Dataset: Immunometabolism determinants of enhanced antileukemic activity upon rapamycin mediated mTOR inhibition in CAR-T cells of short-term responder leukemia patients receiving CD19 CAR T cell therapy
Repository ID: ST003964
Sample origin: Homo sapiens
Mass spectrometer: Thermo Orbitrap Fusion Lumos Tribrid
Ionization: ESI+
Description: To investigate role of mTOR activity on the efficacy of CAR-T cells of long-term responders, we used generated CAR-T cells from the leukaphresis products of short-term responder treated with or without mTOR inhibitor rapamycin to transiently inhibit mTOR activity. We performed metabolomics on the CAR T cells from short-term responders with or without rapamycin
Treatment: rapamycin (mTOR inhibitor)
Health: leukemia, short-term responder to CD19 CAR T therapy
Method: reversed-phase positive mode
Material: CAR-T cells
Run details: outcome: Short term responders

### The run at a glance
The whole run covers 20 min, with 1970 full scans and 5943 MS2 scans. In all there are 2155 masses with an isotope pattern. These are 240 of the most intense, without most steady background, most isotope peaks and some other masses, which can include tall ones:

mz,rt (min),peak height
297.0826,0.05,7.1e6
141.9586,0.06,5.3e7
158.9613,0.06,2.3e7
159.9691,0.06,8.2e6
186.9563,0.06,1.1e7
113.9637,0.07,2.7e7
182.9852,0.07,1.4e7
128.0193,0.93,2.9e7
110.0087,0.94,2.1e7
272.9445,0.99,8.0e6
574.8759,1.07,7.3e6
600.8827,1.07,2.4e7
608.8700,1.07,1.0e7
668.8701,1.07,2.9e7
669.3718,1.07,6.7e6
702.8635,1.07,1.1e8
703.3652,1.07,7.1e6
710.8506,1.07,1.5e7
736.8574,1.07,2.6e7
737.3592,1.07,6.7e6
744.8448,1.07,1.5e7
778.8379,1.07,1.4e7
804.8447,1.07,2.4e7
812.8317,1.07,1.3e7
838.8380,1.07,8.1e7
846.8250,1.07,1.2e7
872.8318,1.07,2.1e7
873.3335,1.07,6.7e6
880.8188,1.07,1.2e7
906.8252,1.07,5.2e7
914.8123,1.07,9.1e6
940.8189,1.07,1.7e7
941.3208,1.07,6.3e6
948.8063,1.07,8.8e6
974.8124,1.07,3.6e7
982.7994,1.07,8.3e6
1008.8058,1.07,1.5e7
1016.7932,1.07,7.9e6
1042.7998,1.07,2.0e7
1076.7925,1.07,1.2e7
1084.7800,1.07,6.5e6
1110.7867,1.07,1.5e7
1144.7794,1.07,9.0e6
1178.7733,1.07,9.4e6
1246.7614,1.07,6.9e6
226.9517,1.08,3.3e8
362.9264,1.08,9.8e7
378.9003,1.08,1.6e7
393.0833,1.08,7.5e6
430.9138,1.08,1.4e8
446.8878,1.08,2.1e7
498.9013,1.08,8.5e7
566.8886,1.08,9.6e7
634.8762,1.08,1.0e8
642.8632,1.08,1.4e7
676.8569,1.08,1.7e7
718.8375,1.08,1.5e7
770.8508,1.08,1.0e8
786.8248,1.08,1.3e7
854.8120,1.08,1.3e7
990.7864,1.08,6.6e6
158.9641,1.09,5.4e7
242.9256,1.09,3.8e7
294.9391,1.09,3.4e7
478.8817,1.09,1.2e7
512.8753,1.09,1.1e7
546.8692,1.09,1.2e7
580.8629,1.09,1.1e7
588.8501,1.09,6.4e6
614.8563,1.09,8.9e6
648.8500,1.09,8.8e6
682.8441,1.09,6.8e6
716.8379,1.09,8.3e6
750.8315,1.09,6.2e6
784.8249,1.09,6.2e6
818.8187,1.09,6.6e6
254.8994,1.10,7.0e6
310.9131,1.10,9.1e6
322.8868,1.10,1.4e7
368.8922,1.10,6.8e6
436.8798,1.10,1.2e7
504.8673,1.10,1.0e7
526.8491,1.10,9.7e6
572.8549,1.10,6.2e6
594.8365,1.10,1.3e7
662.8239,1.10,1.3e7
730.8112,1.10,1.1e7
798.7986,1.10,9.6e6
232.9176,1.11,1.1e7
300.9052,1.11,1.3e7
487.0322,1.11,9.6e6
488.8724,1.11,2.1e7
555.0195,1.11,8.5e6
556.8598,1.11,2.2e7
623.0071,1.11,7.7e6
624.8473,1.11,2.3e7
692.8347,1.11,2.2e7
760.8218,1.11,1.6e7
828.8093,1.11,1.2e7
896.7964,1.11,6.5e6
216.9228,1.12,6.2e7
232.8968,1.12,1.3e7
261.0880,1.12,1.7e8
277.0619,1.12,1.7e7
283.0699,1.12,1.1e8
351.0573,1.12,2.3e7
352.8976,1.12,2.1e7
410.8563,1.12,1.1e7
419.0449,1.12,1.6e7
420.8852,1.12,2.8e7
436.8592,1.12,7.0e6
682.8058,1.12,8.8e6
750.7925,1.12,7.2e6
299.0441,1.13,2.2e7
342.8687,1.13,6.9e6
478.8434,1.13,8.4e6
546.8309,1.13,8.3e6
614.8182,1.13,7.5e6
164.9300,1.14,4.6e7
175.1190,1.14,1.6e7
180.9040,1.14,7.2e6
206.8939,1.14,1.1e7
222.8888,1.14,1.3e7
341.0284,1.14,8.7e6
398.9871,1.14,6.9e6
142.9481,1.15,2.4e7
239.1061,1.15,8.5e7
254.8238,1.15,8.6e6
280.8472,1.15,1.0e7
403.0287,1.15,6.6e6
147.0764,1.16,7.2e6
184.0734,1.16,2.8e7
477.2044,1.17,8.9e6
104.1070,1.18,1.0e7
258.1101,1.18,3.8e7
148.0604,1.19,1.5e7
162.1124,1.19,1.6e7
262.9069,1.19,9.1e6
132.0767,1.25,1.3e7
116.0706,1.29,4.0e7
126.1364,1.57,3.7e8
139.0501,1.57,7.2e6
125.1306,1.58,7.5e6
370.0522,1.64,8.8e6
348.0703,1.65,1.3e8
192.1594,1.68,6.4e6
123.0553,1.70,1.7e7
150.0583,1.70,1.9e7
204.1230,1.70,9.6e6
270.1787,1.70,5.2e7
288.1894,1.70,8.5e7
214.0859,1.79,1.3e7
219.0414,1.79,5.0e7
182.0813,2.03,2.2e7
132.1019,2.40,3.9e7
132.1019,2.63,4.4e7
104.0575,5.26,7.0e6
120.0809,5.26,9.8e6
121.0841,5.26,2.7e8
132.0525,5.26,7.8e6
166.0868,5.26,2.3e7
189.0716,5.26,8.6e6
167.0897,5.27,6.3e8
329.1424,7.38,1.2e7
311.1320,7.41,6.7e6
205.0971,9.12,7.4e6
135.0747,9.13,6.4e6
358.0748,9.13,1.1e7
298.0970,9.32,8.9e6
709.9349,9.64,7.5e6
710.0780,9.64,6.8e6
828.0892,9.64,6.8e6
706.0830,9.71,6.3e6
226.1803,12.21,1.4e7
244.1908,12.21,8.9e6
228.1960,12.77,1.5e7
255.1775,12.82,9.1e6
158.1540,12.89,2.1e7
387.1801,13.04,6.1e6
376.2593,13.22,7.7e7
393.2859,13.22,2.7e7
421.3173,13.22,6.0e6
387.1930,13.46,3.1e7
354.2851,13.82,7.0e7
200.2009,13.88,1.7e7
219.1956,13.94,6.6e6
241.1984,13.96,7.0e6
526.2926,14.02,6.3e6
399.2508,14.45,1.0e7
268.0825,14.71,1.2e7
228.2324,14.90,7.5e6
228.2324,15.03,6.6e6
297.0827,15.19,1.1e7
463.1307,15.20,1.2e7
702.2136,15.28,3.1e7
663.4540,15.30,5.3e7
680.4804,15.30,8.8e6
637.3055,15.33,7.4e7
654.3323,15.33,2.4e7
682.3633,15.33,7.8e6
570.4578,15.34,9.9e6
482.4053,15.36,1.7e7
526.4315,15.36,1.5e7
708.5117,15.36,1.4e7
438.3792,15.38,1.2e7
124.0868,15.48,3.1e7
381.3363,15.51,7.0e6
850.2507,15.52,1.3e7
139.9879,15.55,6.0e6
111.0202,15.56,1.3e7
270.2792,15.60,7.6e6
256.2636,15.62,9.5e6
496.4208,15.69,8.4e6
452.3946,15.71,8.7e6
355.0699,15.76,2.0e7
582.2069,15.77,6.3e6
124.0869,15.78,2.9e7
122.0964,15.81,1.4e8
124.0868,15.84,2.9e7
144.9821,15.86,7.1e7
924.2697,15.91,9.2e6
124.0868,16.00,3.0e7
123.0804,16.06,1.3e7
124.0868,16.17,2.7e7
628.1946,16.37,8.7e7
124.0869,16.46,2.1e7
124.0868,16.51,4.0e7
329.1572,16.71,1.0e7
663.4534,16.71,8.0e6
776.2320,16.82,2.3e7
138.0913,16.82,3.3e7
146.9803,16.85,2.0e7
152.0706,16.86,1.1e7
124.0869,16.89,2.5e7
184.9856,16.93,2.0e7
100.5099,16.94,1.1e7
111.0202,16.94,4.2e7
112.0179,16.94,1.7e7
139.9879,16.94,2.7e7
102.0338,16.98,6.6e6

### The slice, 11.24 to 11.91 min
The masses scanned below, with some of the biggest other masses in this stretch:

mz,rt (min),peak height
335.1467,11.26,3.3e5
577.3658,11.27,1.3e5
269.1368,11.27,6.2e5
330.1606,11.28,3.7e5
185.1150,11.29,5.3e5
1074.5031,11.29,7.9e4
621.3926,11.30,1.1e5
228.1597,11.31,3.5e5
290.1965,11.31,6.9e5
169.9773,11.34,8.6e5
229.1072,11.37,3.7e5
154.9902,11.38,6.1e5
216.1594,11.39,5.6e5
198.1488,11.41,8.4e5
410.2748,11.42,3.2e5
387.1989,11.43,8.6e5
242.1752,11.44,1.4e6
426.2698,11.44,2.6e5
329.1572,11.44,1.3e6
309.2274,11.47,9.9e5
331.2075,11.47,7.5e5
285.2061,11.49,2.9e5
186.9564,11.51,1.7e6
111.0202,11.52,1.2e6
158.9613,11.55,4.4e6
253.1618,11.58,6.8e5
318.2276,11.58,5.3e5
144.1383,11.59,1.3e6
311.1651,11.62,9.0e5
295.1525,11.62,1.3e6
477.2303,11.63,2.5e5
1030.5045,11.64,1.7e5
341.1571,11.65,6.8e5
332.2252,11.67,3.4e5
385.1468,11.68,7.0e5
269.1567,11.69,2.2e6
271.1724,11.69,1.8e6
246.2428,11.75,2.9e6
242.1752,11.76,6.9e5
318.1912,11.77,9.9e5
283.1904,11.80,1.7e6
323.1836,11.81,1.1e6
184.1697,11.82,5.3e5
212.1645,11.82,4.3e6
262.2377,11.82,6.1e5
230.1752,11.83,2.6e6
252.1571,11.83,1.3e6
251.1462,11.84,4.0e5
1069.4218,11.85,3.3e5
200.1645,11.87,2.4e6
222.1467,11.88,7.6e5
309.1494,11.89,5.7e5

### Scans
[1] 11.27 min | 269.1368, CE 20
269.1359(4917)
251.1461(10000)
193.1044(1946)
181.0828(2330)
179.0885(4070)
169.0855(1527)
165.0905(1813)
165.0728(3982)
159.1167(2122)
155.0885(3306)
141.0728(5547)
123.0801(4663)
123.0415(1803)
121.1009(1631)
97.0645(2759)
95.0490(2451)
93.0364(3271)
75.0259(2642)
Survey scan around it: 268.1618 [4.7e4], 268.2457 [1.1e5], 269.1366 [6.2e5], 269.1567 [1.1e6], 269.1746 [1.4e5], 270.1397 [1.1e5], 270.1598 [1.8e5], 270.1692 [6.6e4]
By mass alone: 169.0855 C9H13O3+, 159.1167 C12H15+, 123.0801 C8H11O+, 121.1009 C9H13+, 97.0645 C6H9O+, 95.0490 C6H7O+. No formula scored well. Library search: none. The spectrum may be mixed.

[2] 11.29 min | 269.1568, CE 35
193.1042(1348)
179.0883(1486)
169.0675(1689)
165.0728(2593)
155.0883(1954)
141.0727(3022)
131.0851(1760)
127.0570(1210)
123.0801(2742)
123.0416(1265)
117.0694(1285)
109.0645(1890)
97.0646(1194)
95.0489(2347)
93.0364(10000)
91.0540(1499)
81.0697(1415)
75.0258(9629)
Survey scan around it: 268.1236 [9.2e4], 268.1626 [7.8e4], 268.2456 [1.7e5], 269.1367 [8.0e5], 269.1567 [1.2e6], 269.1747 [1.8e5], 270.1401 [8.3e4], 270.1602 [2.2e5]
Formula candidates: C15H25O2S+ 0.80. Under C15H25O2S+: fragment formulas: 193.1042 C12H17S+, 179.0883 C11H15S+, 169.0675 C9H13OS+, 165.0728 C10H13S+, 155.0883 C9H15S+, 141.0727 C8H13S+, 131.0851 C10H11+, 127.0570 C7H11S+, 123.0801 C8H11O+, 117.0694 C9H9+, 109.0645 C7H9O+, 97.0646 C6H9O+, 95.0489 C6H7O+, 93.0364 C3H9OS+, 91.0540 C7H7+, 81.0697 C6H9+, 75.0258 C3H7S+. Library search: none.

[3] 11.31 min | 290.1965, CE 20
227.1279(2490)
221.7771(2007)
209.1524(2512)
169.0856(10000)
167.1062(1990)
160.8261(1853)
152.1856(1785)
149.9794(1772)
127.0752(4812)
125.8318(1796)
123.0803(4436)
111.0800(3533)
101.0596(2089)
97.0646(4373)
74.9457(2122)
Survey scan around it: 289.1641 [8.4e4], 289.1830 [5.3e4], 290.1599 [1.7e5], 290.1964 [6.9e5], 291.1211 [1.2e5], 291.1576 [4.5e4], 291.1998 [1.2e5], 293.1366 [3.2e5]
Likely formula C14H24O5 ([M+NH4]+, ion C14H28NO5+). This scan alone may not settle the call.
Assigned peaks: 97.0646 C6H9O+ (loss of C8H19NO4) | 101.0596 C5H9O2+ (loss of C9H19NO3) | 111.0800 C7H11O+ (loss of C7H17NO4) | 123.0803 C8H11O+ | 127.0752 C7H11O2+ (loss of C7H17NO3) | 209.1524 C13H21O2+ | 227.1279 C12H19O4+

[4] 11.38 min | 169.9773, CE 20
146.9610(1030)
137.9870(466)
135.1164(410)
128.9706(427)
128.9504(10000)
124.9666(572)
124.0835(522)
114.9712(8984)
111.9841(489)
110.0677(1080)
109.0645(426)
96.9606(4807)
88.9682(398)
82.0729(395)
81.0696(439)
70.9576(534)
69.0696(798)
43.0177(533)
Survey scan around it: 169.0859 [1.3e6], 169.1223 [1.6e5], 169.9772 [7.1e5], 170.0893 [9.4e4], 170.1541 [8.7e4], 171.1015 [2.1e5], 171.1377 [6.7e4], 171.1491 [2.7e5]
Likely inorganic or metal-containing ion.

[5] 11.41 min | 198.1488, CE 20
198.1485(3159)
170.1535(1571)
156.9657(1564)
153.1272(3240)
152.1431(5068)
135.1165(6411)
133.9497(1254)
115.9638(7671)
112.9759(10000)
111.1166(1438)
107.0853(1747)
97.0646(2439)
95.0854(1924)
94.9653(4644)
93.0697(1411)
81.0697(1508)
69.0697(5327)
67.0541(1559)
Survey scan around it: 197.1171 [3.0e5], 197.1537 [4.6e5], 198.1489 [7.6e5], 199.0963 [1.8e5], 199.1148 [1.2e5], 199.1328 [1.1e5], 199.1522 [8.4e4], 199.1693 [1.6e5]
Best ion formula, uncertain: C11H20NO2+.
Assigned peaks: 67.0541 C5H7+ (loss of C6H13NO2) | 69.0697 C5H9+ (loss of C6H11NO2) | 81.0697 C6H9+ (loss of C5H11NO2) | 93.0697 C7H9+ (loss of C4H11NO2) | 95.0854 C7H11+ (loss of C4H9NO2) | 97.0646 C6H9O+ (loss of C5H11NO) | 107.0853 C8H11+ (loss of C3H9NO2) | 111.1166 C8H15+ (loss of C3H5NO2) | 135.1165 C10H15+ (loss of CH5NO2) | 152.1431 C10H18N+ (loss of CH2O2) | 153.1272 C10H17O+ (loss of CH3NO) | 170.1535 C10H20NO+ (loss of CO) | 198.1485 precursor

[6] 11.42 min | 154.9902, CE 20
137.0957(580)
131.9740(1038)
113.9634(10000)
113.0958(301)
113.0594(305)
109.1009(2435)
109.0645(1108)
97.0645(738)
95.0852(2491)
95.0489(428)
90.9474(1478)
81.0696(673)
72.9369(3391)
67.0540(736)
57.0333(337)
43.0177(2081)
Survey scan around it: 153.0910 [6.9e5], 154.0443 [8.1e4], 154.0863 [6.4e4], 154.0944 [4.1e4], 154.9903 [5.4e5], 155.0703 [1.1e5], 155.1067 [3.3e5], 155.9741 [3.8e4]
By mass alone: 43.0177 C2H3O+. No formula scored well. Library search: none.

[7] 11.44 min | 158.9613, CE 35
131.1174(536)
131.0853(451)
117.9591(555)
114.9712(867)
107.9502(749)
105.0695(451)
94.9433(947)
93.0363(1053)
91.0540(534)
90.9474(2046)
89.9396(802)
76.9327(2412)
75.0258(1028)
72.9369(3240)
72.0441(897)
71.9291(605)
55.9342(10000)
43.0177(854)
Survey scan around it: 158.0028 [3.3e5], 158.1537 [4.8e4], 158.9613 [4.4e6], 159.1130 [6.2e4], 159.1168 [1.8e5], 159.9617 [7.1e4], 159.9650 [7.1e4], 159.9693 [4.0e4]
Likely salt cluster ion.

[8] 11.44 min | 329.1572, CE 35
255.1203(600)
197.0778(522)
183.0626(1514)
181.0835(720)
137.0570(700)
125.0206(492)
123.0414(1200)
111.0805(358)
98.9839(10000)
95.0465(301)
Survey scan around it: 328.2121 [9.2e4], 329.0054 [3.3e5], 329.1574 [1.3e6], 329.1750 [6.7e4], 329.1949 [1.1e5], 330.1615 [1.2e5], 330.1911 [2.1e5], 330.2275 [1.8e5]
Formula candidates: C14H26NaO7+ 0.24. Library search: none.

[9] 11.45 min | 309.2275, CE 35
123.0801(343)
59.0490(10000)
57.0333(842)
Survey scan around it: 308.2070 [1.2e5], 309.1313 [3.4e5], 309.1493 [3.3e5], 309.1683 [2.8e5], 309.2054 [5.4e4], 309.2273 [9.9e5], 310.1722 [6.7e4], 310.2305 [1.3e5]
Likely formula C15H32O6 ([M+H]+, ion C15H33O6+). The spectrum may be mixed.
Assigned peaks: 57.0333 C3H5O+ | 59.0490 C3H7O+

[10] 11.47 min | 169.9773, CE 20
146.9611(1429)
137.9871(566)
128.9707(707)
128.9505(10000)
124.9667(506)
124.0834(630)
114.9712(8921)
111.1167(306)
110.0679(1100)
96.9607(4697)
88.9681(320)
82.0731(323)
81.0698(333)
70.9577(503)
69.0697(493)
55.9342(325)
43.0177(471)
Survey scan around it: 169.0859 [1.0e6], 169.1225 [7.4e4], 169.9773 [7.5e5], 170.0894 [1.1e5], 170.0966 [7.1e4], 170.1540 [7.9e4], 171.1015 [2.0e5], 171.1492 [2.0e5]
Likely inorganic or metal-containing ion.

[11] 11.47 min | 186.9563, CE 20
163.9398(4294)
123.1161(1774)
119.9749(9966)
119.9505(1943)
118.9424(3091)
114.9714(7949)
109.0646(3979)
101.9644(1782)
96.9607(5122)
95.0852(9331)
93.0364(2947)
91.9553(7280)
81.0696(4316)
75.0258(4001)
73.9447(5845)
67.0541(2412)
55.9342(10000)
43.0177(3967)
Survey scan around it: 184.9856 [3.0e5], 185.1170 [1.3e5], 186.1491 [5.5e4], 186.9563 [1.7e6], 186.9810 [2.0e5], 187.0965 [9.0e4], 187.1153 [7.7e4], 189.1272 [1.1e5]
Likely iron adduct ion: FeC4H5NO4+.

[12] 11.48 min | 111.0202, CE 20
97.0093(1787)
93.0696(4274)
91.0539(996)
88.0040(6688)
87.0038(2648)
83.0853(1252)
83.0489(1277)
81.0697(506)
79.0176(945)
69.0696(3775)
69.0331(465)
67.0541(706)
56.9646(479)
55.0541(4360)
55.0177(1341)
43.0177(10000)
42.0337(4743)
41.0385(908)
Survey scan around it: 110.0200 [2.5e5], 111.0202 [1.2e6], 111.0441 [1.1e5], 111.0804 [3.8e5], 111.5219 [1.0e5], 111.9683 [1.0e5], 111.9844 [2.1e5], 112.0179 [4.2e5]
By mass alone: 55.0177 C3H3O+, 43.0177 C2H3O+. No formula scored well. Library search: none.

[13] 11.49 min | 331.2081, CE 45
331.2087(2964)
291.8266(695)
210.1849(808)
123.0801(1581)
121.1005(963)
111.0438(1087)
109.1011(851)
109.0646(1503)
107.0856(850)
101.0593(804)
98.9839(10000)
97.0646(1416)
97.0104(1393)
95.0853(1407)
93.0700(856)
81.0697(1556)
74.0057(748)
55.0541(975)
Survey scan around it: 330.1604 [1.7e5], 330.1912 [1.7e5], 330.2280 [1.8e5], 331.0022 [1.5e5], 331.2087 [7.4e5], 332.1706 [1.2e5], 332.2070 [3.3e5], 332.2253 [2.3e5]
Best ion formula, uncertain: C15H32NaO6+. This ion alone may not settle the call.
Assigned peaks: 55.0541 C4H7+ | 81.0697 C6H9+ | 93.0700 C7H9+ | 95.0853 C7H11+ | 97.0646 C6H9O+ | 101.0593 C5H9O2+ | 107.0856 C8H11+ | 109.0646 C7H9O+ | 109.1011 C8H13+ | 111.0438 C6H7O2+ | 121.1005 C9H13+ | 123.0801 C8H11O+ | 331.2087 precursor

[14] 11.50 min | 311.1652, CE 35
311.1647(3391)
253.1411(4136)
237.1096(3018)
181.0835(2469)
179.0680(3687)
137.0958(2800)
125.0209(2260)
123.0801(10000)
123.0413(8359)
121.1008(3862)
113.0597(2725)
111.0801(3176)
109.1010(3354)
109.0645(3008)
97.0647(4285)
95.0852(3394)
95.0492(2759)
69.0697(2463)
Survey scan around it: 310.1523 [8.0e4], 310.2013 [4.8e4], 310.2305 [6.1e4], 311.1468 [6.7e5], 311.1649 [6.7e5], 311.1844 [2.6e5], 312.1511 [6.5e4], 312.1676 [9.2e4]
By mass alone: 137.0958 C9H13O+, 123.0801 C8H11O+, 121.1008 C9H13+, 113.0597 C6H9O2+, 111.0801 C7H11O+, 109.1010 C8H13+, 109.0645 C7H9O+, 97.0647 C6H9O+, 95.0852 C7H11+, 95.0492 C6H7O+, 69.0697 C5H9+. No formula scored well. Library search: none. The spectrum may be mixed.

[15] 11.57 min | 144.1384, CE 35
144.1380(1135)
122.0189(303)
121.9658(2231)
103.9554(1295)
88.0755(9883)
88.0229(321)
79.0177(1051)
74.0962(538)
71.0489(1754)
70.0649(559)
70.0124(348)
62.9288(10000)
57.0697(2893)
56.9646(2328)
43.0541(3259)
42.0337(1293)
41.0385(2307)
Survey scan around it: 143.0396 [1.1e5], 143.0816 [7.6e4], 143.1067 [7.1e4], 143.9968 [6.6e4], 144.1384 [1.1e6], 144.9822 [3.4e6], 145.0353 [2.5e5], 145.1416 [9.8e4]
Likely formula C8H17NO ([M+H]+, ion C8H18NO+).
Assigned peaks: 41.0385 C3H5+ (loss of C5H13NO) | 42.0337 C2H4N+ (loss of C6H14O) | 43.0541 C3H7+ (loss of C5H11NO) | 57.0697 C4H9+ (loss of C4H9NO) | 70.0649 C4H8N+ (loss of C4H10O) | 71.0489 C4H7O+ (loss of C4H11N) | 74.0962 C4H12N+ (loss of C4H6O) | 88.0755 C4H10NO+ (loss of C4H8) | 144.1380 precursor

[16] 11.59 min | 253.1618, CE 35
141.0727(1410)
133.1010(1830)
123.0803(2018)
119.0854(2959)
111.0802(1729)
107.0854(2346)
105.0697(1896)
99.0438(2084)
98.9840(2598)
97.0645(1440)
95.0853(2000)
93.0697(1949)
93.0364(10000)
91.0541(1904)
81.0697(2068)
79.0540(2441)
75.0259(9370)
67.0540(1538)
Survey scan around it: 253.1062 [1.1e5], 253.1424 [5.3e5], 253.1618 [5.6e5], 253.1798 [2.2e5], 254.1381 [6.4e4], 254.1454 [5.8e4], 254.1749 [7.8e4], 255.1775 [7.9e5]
By mass alone: 133.1010 C10H13+, 123.0803 C8H11O+, 119.0854 C9H11+, 111.0802 C7H11O+, 107.0854 C8H11+, 105.0697 C8H9+, 97.0645 C6H9O+, 95.0853 C7H11+, 93.0697 C7H9+, 91.0541 C7H7+, 81.0697 C6H9+, 79.0540 C6H7+, 67.0540 C5H7+. Formula candidates: C15H25OS+ 0.27. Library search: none. The spectrum may be mixed.

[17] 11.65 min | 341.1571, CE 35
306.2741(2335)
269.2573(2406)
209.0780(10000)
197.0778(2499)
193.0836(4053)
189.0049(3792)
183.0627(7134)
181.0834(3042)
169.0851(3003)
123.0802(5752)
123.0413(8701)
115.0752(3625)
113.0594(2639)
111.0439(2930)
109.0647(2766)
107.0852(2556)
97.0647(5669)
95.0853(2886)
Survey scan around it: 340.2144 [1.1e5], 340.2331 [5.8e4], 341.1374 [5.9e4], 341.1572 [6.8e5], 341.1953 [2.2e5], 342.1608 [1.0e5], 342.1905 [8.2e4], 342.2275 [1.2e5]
Likely formula C15H26O7 ([M+Na]+, ion C15H26NaO7+). This scan alone may not settle the call.
Assigned peaks: 95.0853 C7H11+ | 97.0647 C6H9O+ | 107.0852 C8H11+ | 109.0647 C7H9O+ | 111.0439 C6H7O2+ | 113.0594 C6H9O2+ | 115.0752 C6H11O2+ | 123.0413 C5H8NaO2+ | 123.0802 C8H11O+ | 169.0851 C9H13O3+ (loss of C6H13NaO4) | 181.0834 C8H14NaO3+ (loss of C7H12O4) | 183.0627 C7H12NaO4+ (loss of C8H14O3) | 193.0836 C9H14NaO3+ (loss of C6H12O4) | 197.0778 C8H14NaO4+ (loss of C7H12O3) | 209.0780 C9H14NaO4+ (loss of C6H12O3)

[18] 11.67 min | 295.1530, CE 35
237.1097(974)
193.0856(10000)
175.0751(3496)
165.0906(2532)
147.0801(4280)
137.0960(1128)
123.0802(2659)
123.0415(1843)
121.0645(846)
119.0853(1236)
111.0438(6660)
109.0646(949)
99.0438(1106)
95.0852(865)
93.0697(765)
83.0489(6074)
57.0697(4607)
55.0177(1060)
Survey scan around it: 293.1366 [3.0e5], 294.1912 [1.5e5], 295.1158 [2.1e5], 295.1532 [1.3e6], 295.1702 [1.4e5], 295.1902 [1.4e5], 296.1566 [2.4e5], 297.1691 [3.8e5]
By mass alone: 165.0906 C10H13O2+, 137.0960 C9H13O+, 123.0802 C8H11O+, 121.0645 C8H9O+, 119.0853 C9H11+, 111.0438 C6H7O2+, 109.0646 C7H9O+, 99.0438 C5H7O2+, 95.0852 C7H11+, 93.0697 C7H9+, 83.0489 C5H7O+, 57.0697 C4H9+, 55.0177 C3H3O+. No formula scored well. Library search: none.

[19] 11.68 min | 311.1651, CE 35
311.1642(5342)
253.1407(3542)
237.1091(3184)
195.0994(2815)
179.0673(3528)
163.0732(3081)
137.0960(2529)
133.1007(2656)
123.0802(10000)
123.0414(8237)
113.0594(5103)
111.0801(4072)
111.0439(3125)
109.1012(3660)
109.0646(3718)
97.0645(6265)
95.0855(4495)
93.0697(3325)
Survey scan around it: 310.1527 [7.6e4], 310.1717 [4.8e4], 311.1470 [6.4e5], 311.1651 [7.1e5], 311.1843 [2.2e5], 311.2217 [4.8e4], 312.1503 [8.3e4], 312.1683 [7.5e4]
By mass alone: 137.0960 C9H13O+, 133.1007 C10H13+, 123.0802 C8H11O+, 113.0594 C6H9O2+, 111.0801 C7H11O+, 111.0439 C6H7O2+, 109.1012 C8H13+, 109.0646 C7H9O+, 97.0645 C6H9O+, 95.0855 C7H11+, 93.0697 C7H9+. No formula scored well. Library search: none. The spectrum may be mixed.

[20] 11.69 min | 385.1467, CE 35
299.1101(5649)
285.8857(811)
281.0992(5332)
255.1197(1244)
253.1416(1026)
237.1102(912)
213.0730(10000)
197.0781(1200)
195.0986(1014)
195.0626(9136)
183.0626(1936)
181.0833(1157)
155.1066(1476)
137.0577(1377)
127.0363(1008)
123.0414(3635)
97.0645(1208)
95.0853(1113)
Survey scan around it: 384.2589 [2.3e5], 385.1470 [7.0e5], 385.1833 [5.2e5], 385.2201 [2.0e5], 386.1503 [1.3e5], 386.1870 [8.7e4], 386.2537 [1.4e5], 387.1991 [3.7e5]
[M+Na]+ of C16H26O9, probably CC(O)CC(=O)OC(C)CC(=O)OC(C)CC(=O)OC(C)CC(=O)O. Class: Carboxylic acids and derivatives. The spectrum may be mixed.
Structure candidates for C16H26O9 [M+Na]+, most likely first: CC(O)CC(=O)OC(C)CC(=O)OC(C)CC(=O)OC(C)CC(=O)O 0.73 | none of these 0.27
Assigned peaks: 95.0853 C7H11+ | 97.0645 C6H9O+ | 123.0414 C5H8NaO2+ | 127.0363 C4H8NaO3+ | 137.0577 C6H10NaO2+ | 155.1066 C9H15O2+ | 181.0833 C8H14NaO3+ | 183.0626 C7H12NaO4+ | 195.0626 C8H12NaO4+ (loss of C8H14O5) | 195.0986 C9H16NaO3+ (loss of C7H10O6) | 197.0781 C8H14NaO4+ (loss of C8H12O5) | 213.0730 C8H14NaO5+ (loss of C8H12O4) | 255.1197 C11H20NaO5+ (loss of C5H6O4) | 281.0992 C12H18NaO6+ (loss of C4H8O3) | 299.1101 C12H20NaO7+ (loss of C4H6O2)

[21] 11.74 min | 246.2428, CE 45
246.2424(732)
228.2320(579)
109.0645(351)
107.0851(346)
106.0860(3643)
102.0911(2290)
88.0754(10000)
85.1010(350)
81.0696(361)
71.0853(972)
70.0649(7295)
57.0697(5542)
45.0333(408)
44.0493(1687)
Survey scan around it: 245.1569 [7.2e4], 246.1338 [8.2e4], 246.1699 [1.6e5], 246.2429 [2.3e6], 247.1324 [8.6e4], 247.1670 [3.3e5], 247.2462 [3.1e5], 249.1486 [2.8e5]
The ion is C14H32NO2+.
Assigned peaks: 45.0333 C2H5O+ | 57.0697 C4H9+ (loss of C10H23NO2) | 71.0853 C5H11+ (loss of C9H21NO2) | 228.2320 C14H30NO+ (loss of H2O) | 246.2424 precursor

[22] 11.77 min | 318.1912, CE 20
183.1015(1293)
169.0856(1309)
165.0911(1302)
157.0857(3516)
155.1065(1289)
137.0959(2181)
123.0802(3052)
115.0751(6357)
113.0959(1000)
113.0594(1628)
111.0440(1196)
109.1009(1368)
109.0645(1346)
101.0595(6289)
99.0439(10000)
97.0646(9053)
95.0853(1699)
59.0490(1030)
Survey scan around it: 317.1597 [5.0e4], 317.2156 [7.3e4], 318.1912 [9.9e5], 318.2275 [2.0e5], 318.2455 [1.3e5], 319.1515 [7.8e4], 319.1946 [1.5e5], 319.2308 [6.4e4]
The ion is C15H28NO6+.
Assigned peaks: 59.0490 C3H7O+ | 95.0853 C7H11+ | 97.0646 C6H9O+ | 99.0439 C5H7O2+ | 101.0595 C5H9O2+ | 109.0645 C7H9O+ | 109.1009 C8H13+ | 111.0440 C6H7O2+ | 113.0594 C6H9O2+ | 113.0959 C7H13O+ | 115.0751 C6H11O2+ | 123.0802 C8H11O+ (loss of C7H17NO5) | 137.0959 C9H13O+ (loss of C6H15NO5) | 155.1065 C9H15O2+ (loss of C6H13NO4) | 157.0857 C8H13O3+ (loss of C7H15NO3) | 165.0911 C10H13O2+ | 169.0856 C9H13O3+ (loss of C6H15NO3) | 183.1015 C10H15O3+ (loss of C5H13NO3)

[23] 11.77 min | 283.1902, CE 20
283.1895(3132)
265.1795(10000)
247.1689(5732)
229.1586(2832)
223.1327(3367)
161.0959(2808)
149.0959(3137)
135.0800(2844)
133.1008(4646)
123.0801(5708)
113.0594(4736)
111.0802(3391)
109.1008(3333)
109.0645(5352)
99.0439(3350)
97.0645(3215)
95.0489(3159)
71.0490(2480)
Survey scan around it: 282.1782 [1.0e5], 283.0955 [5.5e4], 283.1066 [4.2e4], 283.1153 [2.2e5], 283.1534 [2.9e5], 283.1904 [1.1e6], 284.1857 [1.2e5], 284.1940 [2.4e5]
Likely formula C16H26O4 ([M+H]+, ion C16H27O4+).
Assigned peaks: 71.0490 C4H7O+ | 95.0489 C6H7O+ (loss of C10H20O3) | 97.0645 C6H9O+ (loss of C10H18O3) | 99.0439 C5H7O2+ (loss of C11H20O2) | 109.0645 C7H9O+ (loss of C9H18O3) | 109.1008 C8H13+ (loss of C8H14O4) | 111.0802 C7H11O+ (loss of C9H16O3) | 113.0594 C6H9O2+ (loss of C10H18O2) | 123.0801 C8H11O+ (loss of C8H16O3) | 133.1008 C10H13+ (loss of C6H14O4) | 135.0800 C9H11O+ (loss of C7H16O3) | 149.0959 C10H13O+ (loss of C6H14O3) | 223.1327 C13H19O3+ (loss of C3H8O) | 229.1586 C16H21O+ (loss of 3 H2O) | 247.1689 C16H23O2+ (loss of 2 H2O) | 265.1795 C16H25O3+ (loss of H2O) | 283.1895 precursor

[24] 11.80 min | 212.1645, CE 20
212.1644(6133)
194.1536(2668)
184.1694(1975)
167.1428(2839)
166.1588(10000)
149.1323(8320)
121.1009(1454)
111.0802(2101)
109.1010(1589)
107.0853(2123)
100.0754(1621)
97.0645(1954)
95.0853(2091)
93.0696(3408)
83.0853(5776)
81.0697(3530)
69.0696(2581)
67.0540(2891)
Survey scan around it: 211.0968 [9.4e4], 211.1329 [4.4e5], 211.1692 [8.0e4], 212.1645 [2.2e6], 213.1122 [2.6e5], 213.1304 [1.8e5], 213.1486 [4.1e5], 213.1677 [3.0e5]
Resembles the [M+H-H2O]+ spectrum of Dodecanedioic acid (O=C(O)CCCCCCCCCCC(=O)O, m/z 213.1485); the precursor differs by +HN -O. (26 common, 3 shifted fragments) Ion formula C12H22NO2+. Treat the relationship as a lead only.
Assigned peaks: 67.0540 C5H7+ (loss of C7H15NO2) | 69.0696 C5H9+ (loss of C7H13NO2) | 81.0697 C6H9+ (loss of C6H13NO2) | 83.0853 C6H11+ (loss of C6H11NO2) | 93.0696 C7H9+ (loss of C5H13NO2) | 95.0853 C7H11+ (loss of C5H11NO2) | 97.0645 C6H9O+ (loss of C6H13NO) | 107.0853 C8H11+ (loss of C4H11NO2) | 109.1010 C8H13+ (loss of C4H9NO2) | 111.0802 C7H11O+ (loss of C5H11NO) | 121.1009 C9H13+ (loss of C3H9NO2) | 149.1323 C11H17+ (loss of CH5NO2) | 166.1588 C11H20N+ (loss of CH2O2) | 167.1428 C11H19O+ (loss of CH3NO) | 212.1644 precursor

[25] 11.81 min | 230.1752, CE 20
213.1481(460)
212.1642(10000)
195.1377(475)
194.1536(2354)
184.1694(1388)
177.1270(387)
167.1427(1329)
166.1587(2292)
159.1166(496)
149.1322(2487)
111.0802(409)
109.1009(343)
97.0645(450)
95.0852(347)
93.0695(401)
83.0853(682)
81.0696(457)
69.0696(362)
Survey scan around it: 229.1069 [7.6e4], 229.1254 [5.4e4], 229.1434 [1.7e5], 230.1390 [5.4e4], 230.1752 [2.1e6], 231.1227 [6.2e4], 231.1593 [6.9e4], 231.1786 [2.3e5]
Likely formula C12H23NO3 ([M+H]+, ion C12H24NO3+).
Structure candidates for C12H23NO3 [M+H]+, most likely first: 12-amino-12-oxododecanoic acid, NC(=O)CCCCCCCCCCC(=O)O (in silico) 0.21 | none of these 0.79
Assigned peaks: 81.0696 C6H9+ (loss of C6H15NO3) | 83.0853 C6H11+ (loss of C6H13NO3) | 93.0695 C7H9+ | 97.0645 C6H9O+ (loss of C6H15NO2) | 111.0802 C7H11O+ (loss of C5H13NO2) | 149.1322 C11H17+ | 159.1166 C12H15+ | 166.1587 C11H20N+ (loss of CH2O2 + H2O) | 167.1427 C11H19O+ (loss of CH5NO2) | 184.1694 C11H22NO+ (loss of CH2O2) | 194.1536 C12H20NO+ (loss of 2 H2O) | 195.1377 C12H19O2+ (loss of H2O + NH3) | 212.1642 C12H22NO2+ (loss of H2O) | 213.1481 C12H21O3+ (loss of NH3)

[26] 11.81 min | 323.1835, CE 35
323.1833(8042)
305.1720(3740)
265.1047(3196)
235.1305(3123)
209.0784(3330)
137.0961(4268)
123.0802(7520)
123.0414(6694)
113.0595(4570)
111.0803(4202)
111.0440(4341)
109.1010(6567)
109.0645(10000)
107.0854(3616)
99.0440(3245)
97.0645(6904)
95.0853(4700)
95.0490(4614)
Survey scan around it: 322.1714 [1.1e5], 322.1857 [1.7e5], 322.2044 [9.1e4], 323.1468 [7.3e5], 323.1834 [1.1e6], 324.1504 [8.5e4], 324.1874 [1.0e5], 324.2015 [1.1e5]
Losses from the precursor: H2O to 305.1720. By mass alone: 137.0961 C9H13O+, 123.0802 C8H11O+, 113.0595 C6H9O2+, 111.0803 C7H11O+, 111.0440 C6H7O2+, 109.1010 C8H13+, 109.0645 C7H9O+, 107.0854 C8H11+, 99.0440 C5H7O2+, 97.0645 C6H9O+, 95.0853 C7H11+, 95.0490 C6H7O+. Formula candidates: C16H28NaO5+ 0.20. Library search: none.

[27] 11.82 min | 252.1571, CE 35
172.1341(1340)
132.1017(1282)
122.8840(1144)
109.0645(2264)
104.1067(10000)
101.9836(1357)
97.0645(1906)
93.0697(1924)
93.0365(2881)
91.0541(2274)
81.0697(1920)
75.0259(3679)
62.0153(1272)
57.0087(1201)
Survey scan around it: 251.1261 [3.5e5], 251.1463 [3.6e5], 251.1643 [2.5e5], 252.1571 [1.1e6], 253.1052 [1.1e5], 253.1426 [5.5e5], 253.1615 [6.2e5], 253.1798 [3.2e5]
Appears at about the same time as scan 25, and together they fit one molecule, C12H23NO3, as [M+H]+ there and [M+Na]+ here. Without that clue: By mass alone: 132.1017 C6H14NO2+, 104.1067 C5H14NO+, 97.0645 C6H9O+, 81.0697 C6H9+. No formula scored well. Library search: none.

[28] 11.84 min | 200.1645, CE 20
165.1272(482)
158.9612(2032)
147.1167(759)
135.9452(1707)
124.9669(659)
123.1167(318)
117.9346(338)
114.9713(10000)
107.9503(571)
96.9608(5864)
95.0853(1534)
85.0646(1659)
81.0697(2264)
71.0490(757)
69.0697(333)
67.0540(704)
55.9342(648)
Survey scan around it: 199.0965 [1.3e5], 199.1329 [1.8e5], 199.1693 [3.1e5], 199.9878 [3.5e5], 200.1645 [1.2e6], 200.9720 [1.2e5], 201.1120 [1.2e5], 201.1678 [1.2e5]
Best ion formula, uncertain: C11H22NO2+. The call may need more than this one scan. Much of the strong signal is not assigned to this ion.

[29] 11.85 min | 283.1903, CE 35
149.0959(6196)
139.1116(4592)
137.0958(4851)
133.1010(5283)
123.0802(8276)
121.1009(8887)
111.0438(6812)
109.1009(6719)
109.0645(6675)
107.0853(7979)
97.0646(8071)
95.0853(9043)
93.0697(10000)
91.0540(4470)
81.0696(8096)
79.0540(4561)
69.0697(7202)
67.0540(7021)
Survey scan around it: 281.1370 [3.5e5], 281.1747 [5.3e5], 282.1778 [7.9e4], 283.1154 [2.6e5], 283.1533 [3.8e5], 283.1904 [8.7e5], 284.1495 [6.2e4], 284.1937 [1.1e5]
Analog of Sterebin A (CC(=O)C=CC1C(C)(O)C(O)C(O)C2C(C)(C)CCCC21C); mass difference -28.0313, -C2H4. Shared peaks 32, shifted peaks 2. So [M+H]+ of C16H26O4. Treat the relationship as a lead only.
Assigned peaks: 67.0540 C5H7+ | 69.0697 C5H9+ | 79.0540 C6H7+ | 81.0696 C6H9+ | 91.0540 C7H7+ (loss of C9H20O4) | 93.0697 C7H9+ (loss of C9H18O4) | 95.0853 C7H11+ (loss of C9H16O4) | 97.0646 C6H9O+ (loss of C10H18O3) | 107.0853 C8H11+ (loss of C8H16O4) | 109.0645 C7H9O+ (loss of C9H18O3) | 109.1009 C8H13+ (loss of C8H14O4) | 121.1009 C9H13+ (loss of C7H14O4) | 123.0802 C8H11O+ (loss of C8H16O3) | 133.1010 C10H13+ (loss of C6H14O4) | 149.0959 C10H13O+ (loss of C6H14O3)

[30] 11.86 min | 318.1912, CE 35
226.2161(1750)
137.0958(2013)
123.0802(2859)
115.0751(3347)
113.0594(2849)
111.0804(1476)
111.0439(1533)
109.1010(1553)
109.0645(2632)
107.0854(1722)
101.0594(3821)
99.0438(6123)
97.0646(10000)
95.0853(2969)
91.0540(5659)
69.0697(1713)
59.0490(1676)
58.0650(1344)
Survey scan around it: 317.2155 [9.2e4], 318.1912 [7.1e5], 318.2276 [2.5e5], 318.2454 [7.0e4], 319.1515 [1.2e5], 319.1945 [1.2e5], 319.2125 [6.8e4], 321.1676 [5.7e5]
The ion is C15H28NO6+.
Assigned peaks: 59.0490 C3H7O+ | 69.0697 C5H9+ | 91.0540 C7H7+ | 95.0853 C7H11+ | 97.0646 C6H9O+ | 99.0438 C5H7O2+ | 101.0594 C5H9O2+ | 107.0854 C8H11+ | 109.0645 C7H9O+ | 109.1010 C8H13+ | 111.0439 C6H7O2+ | 111.0804 C7H11O+ | 113.0594 C6H9O2+ | 115.0751 C6H11O2+ | 123.0802 C8H11O+ (loss of C7H17NO5) | 137.0958 C9H13O+ (loss of C6H15NO5)

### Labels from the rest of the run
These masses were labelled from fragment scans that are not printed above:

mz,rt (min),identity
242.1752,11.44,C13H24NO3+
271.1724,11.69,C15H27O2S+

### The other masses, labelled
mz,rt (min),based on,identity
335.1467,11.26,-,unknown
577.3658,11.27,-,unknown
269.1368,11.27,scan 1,unknown
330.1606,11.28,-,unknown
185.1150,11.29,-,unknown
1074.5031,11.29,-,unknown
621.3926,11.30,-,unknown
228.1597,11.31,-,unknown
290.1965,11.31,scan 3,probably C14H24O5 [M+NH4]+
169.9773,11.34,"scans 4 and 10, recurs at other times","probably an inorganic or metal-containing ion (perhaps background, or a peak's tail)"
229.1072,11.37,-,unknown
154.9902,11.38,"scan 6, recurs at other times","unknown (perhaps background, or a peak's tail)"
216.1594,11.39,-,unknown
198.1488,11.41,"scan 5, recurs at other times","tentatively C11H20NO2+ (perhaps background, or a peak's tail)"
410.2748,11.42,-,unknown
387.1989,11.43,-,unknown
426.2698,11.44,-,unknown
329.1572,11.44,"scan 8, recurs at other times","unknown (perhaps background, or a peak's tail)"
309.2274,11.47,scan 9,probably C15H32O6 [M+H]+ (the spectrum may be mixed)
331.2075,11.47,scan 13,tentatively C15H32NaO6+
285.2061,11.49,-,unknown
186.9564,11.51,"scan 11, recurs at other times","probably an iron adduct ion (perhaps background, or a peak's tail)"
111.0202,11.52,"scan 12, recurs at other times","unknown (perhaps background, or a peak's tail)"
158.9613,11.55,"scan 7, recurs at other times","probably a salt cluster ion (perhaps background, or a peak's tail)"
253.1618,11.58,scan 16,unknown
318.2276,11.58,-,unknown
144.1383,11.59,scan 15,probably C8H17NO [M+H]+
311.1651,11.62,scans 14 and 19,unknown
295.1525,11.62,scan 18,unknown
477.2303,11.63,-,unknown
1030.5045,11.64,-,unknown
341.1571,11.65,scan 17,probably C15H26O7 [M+Na]+
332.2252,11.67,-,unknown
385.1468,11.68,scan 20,"likely CC(O)CC(=O)OC(C)CC(=O)OC(C)CC(=O)OC(C)CC(=O)O, C16H26O9 [M+Na]+ (the spectrum may be mixed)"
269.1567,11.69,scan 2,unknown
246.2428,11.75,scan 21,C14H32NO2+
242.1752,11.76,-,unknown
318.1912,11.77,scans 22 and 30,C15H28NO6+
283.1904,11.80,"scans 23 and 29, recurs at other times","probably C16H26O4 [M+H]+ (perhaps background, or a peak's tail)"
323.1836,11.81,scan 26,unknown
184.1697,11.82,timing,probably an in-source fragment of the molecule that gives 230.1752 (C12H23NO3)
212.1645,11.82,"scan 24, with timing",probably [M+H-H2O]+ of the molecule that gives 230.1752 (C12H23NO3)
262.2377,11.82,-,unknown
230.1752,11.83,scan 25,probably C12H23NO3 [M+H]+
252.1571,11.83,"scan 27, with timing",probably [M+Na]+ of the molecule that gives 230.1752 (C12H23NO3)
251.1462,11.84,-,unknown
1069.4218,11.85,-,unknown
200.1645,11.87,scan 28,tentatively C11H22NO2+ (the spectrum may be mixed)
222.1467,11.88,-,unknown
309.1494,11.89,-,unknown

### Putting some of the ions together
- At 11.83 min, 4 masses probably come from one molecule, C12H23NO3: 230.1752 [M+H]+, 252.1571 [M+Na]+, 212.1645 [M+H-H2O]+ and 184.1697 fragment.